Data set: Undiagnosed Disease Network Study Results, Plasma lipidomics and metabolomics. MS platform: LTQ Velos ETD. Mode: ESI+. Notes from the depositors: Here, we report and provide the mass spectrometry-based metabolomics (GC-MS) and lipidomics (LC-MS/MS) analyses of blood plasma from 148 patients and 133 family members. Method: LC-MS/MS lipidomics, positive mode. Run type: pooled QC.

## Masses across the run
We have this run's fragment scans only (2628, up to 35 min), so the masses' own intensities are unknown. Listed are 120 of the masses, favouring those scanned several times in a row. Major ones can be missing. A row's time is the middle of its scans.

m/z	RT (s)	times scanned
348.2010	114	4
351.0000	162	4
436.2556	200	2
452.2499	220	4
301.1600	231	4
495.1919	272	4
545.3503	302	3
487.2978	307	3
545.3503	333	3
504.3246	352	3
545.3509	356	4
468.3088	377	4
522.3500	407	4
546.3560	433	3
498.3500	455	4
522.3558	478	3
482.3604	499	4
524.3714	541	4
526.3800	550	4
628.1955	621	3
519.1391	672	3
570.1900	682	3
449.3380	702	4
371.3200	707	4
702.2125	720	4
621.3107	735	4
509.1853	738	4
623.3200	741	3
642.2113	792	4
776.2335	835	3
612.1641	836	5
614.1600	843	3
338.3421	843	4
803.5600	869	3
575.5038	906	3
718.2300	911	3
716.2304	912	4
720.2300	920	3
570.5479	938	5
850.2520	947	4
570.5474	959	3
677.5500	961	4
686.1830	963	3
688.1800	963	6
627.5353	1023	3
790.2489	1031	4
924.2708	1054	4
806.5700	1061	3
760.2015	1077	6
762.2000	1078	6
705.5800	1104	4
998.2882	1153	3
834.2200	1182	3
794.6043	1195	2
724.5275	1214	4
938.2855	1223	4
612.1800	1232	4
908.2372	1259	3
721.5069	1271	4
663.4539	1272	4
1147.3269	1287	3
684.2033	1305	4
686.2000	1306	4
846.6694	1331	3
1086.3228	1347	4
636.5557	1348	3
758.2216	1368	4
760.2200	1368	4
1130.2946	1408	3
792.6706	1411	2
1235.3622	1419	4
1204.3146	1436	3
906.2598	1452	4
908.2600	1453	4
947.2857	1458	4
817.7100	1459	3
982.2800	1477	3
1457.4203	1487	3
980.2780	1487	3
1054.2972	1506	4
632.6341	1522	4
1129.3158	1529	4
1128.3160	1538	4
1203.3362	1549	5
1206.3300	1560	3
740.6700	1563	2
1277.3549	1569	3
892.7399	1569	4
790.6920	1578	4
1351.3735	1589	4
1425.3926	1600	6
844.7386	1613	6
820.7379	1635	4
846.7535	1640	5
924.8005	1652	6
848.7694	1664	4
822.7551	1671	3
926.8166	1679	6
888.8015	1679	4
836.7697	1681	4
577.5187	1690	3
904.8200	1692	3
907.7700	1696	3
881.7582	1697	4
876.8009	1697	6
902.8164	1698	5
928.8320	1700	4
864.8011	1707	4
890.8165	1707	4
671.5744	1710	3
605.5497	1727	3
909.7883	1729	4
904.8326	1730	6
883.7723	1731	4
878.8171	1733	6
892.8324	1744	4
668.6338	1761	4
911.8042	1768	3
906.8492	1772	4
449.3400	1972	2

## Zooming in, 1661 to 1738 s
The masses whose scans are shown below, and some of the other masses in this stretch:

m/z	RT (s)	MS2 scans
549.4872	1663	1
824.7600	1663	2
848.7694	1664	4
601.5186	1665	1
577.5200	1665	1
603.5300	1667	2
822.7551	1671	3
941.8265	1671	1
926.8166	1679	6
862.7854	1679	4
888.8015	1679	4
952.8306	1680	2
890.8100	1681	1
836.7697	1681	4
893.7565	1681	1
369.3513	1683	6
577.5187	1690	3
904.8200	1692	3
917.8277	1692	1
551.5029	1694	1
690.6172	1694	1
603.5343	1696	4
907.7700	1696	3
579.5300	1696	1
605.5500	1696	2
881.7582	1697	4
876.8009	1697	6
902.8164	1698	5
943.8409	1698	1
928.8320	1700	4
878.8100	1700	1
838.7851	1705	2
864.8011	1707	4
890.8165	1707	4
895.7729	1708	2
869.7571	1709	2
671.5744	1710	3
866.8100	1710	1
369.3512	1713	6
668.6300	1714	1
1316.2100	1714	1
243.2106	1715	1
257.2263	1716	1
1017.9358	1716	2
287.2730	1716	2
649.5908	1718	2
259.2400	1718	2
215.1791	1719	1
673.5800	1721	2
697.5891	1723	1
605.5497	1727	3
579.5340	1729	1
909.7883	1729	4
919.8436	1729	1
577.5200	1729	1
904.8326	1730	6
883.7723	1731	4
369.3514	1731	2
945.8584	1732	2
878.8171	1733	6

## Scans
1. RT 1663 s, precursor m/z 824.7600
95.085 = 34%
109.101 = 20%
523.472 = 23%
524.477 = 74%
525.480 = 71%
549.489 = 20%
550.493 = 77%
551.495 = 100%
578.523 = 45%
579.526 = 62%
Tentative composition C51H100NO6+. The selected precursor is its M+2 isotope peak.

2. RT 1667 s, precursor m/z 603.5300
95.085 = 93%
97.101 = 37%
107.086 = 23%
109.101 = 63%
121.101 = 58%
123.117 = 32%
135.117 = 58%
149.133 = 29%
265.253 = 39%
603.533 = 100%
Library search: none. Formula candidates: C34H71N2O6+ 0.64. If C34H71N2O6+: assigned product ions: 265.253 C18H33O+, 149.133 C11H17+, 135.117 C10H15+, 123.117 C9H15+, 121.101 C9H13+, 109.101 C8H13+, 107.086 C8H11+, 97.101 C7H13+, 95.085 C7H11+.

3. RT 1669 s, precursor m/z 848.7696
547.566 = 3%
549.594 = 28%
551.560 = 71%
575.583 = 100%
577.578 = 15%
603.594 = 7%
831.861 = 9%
The ion is C53H102NO6+. A better scan would help confirm this.

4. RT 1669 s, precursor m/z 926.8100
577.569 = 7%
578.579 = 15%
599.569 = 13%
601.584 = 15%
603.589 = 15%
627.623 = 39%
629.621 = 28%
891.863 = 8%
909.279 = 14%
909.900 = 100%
The ion is C59H106NO6+. The selected precursor is its M+2 isotope peak.

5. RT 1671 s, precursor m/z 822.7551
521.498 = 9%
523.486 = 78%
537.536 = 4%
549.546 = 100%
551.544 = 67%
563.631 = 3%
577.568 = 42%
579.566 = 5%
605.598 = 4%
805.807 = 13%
Tentative composition C51H100NO6+. A better scan would help confirm this.

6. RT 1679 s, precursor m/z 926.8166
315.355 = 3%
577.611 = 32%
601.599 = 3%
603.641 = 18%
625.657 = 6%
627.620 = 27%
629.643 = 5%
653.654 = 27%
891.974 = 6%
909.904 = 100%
Tentative composition C59H108NO6+.

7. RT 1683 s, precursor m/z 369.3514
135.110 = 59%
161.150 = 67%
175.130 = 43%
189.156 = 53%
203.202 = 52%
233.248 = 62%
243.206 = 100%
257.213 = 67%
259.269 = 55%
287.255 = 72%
Tentative composition C27H45+. A better scan would help confirm this. Some main peaks are unassigned, so the spectrum may be mixed.

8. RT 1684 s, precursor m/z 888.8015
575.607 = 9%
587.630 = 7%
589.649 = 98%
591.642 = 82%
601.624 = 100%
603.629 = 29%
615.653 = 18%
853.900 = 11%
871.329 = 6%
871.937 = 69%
Tentative composition C56H106NO6+. A better scan would help confirm this.

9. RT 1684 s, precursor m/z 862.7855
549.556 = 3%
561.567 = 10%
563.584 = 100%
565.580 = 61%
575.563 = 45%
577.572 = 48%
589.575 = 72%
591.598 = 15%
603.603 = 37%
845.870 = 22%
Tentative composition C54H104NO6+. A better scan would help confirm this.

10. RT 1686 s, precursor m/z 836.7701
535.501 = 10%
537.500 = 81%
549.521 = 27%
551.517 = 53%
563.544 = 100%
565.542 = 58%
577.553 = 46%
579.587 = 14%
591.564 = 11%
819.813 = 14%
Tentative composition C52H102NO6+.

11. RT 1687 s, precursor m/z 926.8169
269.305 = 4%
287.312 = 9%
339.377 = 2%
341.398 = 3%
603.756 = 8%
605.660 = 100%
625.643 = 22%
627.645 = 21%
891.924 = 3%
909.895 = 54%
Tentative composition C59H108NO6+.
Peak formulas, by exact mass:
  m/z 605.660 C42H85O+
  m/z 627.645 C44H83O+

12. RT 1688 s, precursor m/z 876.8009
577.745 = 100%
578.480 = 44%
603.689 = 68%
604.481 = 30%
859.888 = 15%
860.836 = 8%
Tentative composition C55H106NO6+. A better scan would help confirm this.

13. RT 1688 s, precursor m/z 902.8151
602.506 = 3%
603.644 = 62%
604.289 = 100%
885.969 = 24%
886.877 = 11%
The ion is C57H108NO6+. Some main peaks are unassigned, so the spectrum may be mixed.

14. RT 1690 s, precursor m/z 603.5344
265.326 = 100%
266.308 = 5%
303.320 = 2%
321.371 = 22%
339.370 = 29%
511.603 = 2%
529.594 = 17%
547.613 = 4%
Tentative composition C39H71O4+. A better scan would help confirm this.

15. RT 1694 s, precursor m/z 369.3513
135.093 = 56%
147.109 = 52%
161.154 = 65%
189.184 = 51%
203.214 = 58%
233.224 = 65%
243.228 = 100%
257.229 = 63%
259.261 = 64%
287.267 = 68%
Tentative composition C27H45+. A better scan would help confirm this. Some main peaks are unassigned, so the spectrum may be mixed.

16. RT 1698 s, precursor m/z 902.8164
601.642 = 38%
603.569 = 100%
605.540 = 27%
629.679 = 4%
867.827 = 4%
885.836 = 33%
The ion is C57H108NO6+. A better scan would help confirm this. Estimated probability 0.96.
Peak formulas, by exact mass:
  m/z 603.569 C40H75O3+
  m/z 605.540 C38H71NO4+•

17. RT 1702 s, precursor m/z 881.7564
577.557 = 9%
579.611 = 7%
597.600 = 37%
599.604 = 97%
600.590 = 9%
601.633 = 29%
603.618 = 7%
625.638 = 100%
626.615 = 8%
The ion is C55H102NaO6+. A better scan would help confirm this.

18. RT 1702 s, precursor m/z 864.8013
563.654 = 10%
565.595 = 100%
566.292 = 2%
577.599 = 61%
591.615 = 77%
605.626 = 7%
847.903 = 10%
The ion is C54H106NO6+. A better scan would help confirm this.

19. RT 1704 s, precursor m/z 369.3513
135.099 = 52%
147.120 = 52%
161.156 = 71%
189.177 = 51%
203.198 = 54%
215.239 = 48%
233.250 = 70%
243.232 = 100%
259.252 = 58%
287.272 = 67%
The ion is C27H45+. A better scan would help confirm this. Some main peaks are unassigned, so the spectrum may be mixed.

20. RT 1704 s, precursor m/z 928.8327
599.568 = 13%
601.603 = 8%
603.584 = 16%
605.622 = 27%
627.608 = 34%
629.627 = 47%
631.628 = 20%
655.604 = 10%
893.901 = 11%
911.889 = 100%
The ion is C59H110NO6+.

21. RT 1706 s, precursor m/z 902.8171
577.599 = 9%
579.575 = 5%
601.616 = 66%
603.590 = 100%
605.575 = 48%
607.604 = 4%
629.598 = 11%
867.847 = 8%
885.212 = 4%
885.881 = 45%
Tentative composition C57H108NO6+.

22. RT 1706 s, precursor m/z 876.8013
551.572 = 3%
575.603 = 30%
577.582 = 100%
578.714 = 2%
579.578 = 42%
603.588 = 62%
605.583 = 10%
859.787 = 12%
The ion is C55H106NO6+. Estimated probability 0.92. Likely class: Glycerolipids. A better scan would help confirm this.

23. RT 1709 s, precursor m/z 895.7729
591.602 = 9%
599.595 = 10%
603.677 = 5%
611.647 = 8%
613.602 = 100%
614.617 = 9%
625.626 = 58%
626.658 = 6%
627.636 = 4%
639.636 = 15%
The ion is C56H104NaO6+. A better scan would help confirm this.

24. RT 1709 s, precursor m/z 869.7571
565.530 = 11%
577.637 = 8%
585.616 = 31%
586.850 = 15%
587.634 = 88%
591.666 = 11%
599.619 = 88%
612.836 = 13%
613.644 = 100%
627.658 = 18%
The ion is C54H102NaO6+. A better scan would help confirm this.

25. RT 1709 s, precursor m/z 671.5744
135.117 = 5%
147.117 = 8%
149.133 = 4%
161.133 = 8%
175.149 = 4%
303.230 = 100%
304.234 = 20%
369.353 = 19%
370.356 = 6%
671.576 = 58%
Tentatively the lipid CE 18:2 (C45H76O2, [M+Na]+). Estimated probability 0.56.
Peak formulas, by exact mass:
  m/z 135.117 C10H15+
  m/z 147.117 C11H15+
  m/z 149.133 C11H17+
  m/z 161.133 C12H17+
  m/z 175.149 C13H19+
  m/z 303.230 C18H32NaO2+
  m/z 369.353 C27H45+
  m/z 671.576 C45H76NaO2+ precursor

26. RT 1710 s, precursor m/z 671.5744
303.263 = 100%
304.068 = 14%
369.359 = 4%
The ion is C45H76NaO2+. A better scan would help confirm this.

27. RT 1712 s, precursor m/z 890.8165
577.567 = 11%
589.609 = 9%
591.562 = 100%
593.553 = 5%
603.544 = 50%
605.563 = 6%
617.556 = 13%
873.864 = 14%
Tentative composition C56H108NO6+. Estimated probability 0.81.
Peak formulas, by exact mass:
  m/z 593.553 C38H73O4+

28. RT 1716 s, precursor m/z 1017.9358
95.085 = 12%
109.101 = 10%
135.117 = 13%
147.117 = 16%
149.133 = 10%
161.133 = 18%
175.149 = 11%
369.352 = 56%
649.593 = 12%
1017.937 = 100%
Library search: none. No confident formula. Low-mass fragments fit 161.133 C12H17+, 149.133 C11H17+, 147.117 C11H15+, 135.117 C10H15+, 109.101 C8H13+, 95.085 C7H11+.

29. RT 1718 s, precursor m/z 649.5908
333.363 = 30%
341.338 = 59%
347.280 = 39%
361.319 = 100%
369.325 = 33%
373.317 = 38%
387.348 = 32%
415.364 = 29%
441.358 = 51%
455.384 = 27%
Tentative composition C45H77O2+. A better scan would help confirm this. Some main peaks are unassigned, so the spectrum may be mixed.

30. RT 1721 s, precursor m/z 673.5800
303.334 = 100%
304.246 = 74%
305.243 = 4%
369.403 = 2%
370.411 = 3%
Tentative composition C45H76NaO2+. The selected precursor is its M+2 isotope peak.

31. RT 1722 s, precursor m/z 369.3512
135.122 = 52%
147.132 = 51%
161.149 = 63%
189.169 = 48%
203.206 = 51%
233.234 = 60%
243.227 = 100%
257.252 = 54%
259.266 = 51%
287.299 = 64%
The ion is C27H45+. A better scan would help confirm this. Some main peaks are unassigned, so the spectrum may be mixed.

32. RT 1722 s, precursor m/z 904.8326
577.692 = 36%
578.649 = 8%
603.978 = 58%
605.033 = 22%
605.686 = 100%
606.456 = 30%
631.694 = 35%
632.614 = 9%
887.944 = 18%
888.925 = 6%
Tentative composition C57H110NO6+.

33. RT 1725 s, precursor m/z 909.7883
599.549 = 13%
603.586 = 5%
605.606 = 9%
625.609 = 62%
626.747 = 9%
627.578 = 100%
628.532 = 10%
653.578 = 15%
The ion is C57H106NaO6+. A better scan would help confirm this.

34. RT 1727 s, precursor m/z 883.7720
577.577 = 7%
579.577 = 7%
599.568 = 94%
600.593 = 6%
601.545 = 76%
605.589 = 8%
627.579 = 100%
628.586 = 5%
The ion is C55H104NaO6+. A better scan would help confirm this.

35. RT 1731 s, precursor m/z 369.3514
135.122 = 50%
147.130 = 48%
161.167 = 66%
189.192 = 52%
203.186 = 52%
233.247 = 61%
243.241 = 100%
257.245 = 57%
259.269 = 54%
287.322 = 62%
Tentative composition C27H45+. A better scan would help confirm this. Some main peaks are unassigned, so the spectrum may be mixed.

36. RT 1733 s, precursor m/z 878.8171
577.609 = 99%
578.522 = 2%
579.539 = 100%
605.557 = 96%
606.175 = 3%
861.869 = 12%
The ion is C55H108NO6+. A better scan would help confirm this.

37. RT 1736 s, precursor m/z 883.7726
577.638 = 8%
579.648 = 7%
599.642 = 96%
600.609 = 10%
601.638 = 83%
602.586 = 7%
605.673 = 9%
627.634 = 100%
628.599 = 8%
The ion is C55H104NaO6+. A better scan would help confirm this.

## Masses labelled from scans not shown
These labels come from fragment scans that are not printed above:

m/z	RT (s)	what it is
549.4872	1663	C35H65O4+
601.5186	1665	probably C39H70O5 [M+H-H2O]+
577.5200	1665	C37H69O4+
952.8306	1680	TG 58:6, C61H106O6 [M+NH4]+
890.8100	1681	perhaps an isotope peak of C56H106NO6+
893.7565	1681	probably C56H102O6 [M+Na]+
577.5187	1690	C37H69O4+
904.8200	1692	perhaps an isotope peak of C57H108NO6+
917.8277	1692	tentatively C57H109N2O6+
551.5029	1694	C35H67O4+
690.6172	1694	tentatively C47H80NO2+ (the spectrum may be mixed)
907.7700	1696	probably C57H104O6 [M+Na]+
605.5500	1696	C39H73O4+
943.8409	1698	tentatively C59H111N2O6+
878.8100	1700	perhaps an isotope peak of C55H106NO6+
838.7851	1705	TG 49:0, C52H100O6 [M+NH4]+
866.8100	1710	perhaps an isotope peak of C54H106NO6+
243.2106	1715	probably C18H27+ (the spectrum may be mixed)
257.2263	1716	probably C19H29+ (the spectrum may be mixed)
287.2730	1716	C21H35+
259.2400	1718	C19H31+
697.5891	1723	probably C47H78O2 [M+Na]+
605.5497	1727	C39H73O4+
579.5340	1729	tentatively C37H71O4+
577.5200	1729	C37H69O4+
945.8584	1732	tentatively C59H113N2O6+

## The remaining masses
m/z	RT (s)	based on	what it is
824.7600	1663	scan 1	perhaps an isotope peak of C51H100NO6+
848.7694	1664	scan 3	probably C53H102NO6+
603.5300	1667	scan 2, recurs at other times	unknown (perhaps background, or a peak's tail)
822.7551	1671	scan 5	tentatively C51H100NO6+
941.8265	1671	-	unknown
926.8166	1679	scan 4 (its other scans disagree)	perhaps an isotope peak of C59H106NO6+
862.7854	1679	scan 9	tentatively C54H104NO6+
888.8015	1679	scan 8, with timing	probably [M+NH4]+ of the molecule that gives 893.7565 (C56H102O6)
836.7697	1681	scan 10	tentatively C52H102NO6+
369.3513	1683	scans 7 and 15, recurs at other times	tentatively C27H45+ (the spectrum may be mixed) (perhaps background, or a peak's tail)
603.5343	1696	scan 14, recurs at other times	tentatively C39H71O4+ (perhaps background, or a peak's tail)
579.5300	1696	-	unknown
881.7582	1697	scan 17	probably C55H102NaO6+
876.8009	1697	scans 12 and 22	tentatively C55H106NO6+
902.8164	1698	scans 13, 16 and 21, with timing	probably [M+NH4]+ of the molecule that gives 907.7700 (C57H104O6)
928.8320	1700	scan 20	probably C59H110NO6+
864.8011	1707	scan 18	probably C54H106NO6+
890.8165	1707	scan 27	tentatively C56H108NO6+
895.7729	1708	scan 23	probably C56H104NaO6+
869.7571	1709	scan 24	probably C54H102NaO6+
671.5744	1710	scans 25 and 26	tentatively CE 18:2, C45H76O2 [M+Na]+
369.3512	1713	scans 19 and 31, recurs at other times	probably C27H45+ (the spectrum may be mixed) (perhaps background, or a peak's tail)
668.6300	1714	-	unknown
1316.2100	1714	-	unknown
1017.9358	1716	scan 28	unknown
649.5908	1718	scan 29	tentatively C45H77O2+ (the spectrum may be mixed)
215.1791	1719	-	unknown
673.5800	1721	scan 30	perhaps an isotope peak of C45H76NaO2+
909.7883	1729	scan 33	probably C57H106NaO6+
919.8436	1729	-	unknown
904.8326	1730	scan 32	tentatively C57H110NO6+
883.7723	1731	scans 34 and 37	probably C55H104NaO6+
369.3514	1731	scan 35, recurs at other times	tentatively C27H45+ (the spectrum may be mixed) (perhaps background, or a peak's tail)
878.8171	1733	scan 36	probably C55H108NO6+

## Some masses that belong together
- At 1681 s, 2 masses probably come from one molecule, C56H102O6: 893.7565 [M+Na]+ and 888.8015 [M+NH4]+.
- At 1696 s, 2 masses probably come from one molecule, C57H104O6: 907.7700 [M+Na]+ and 902.8164 [M+NH4]+.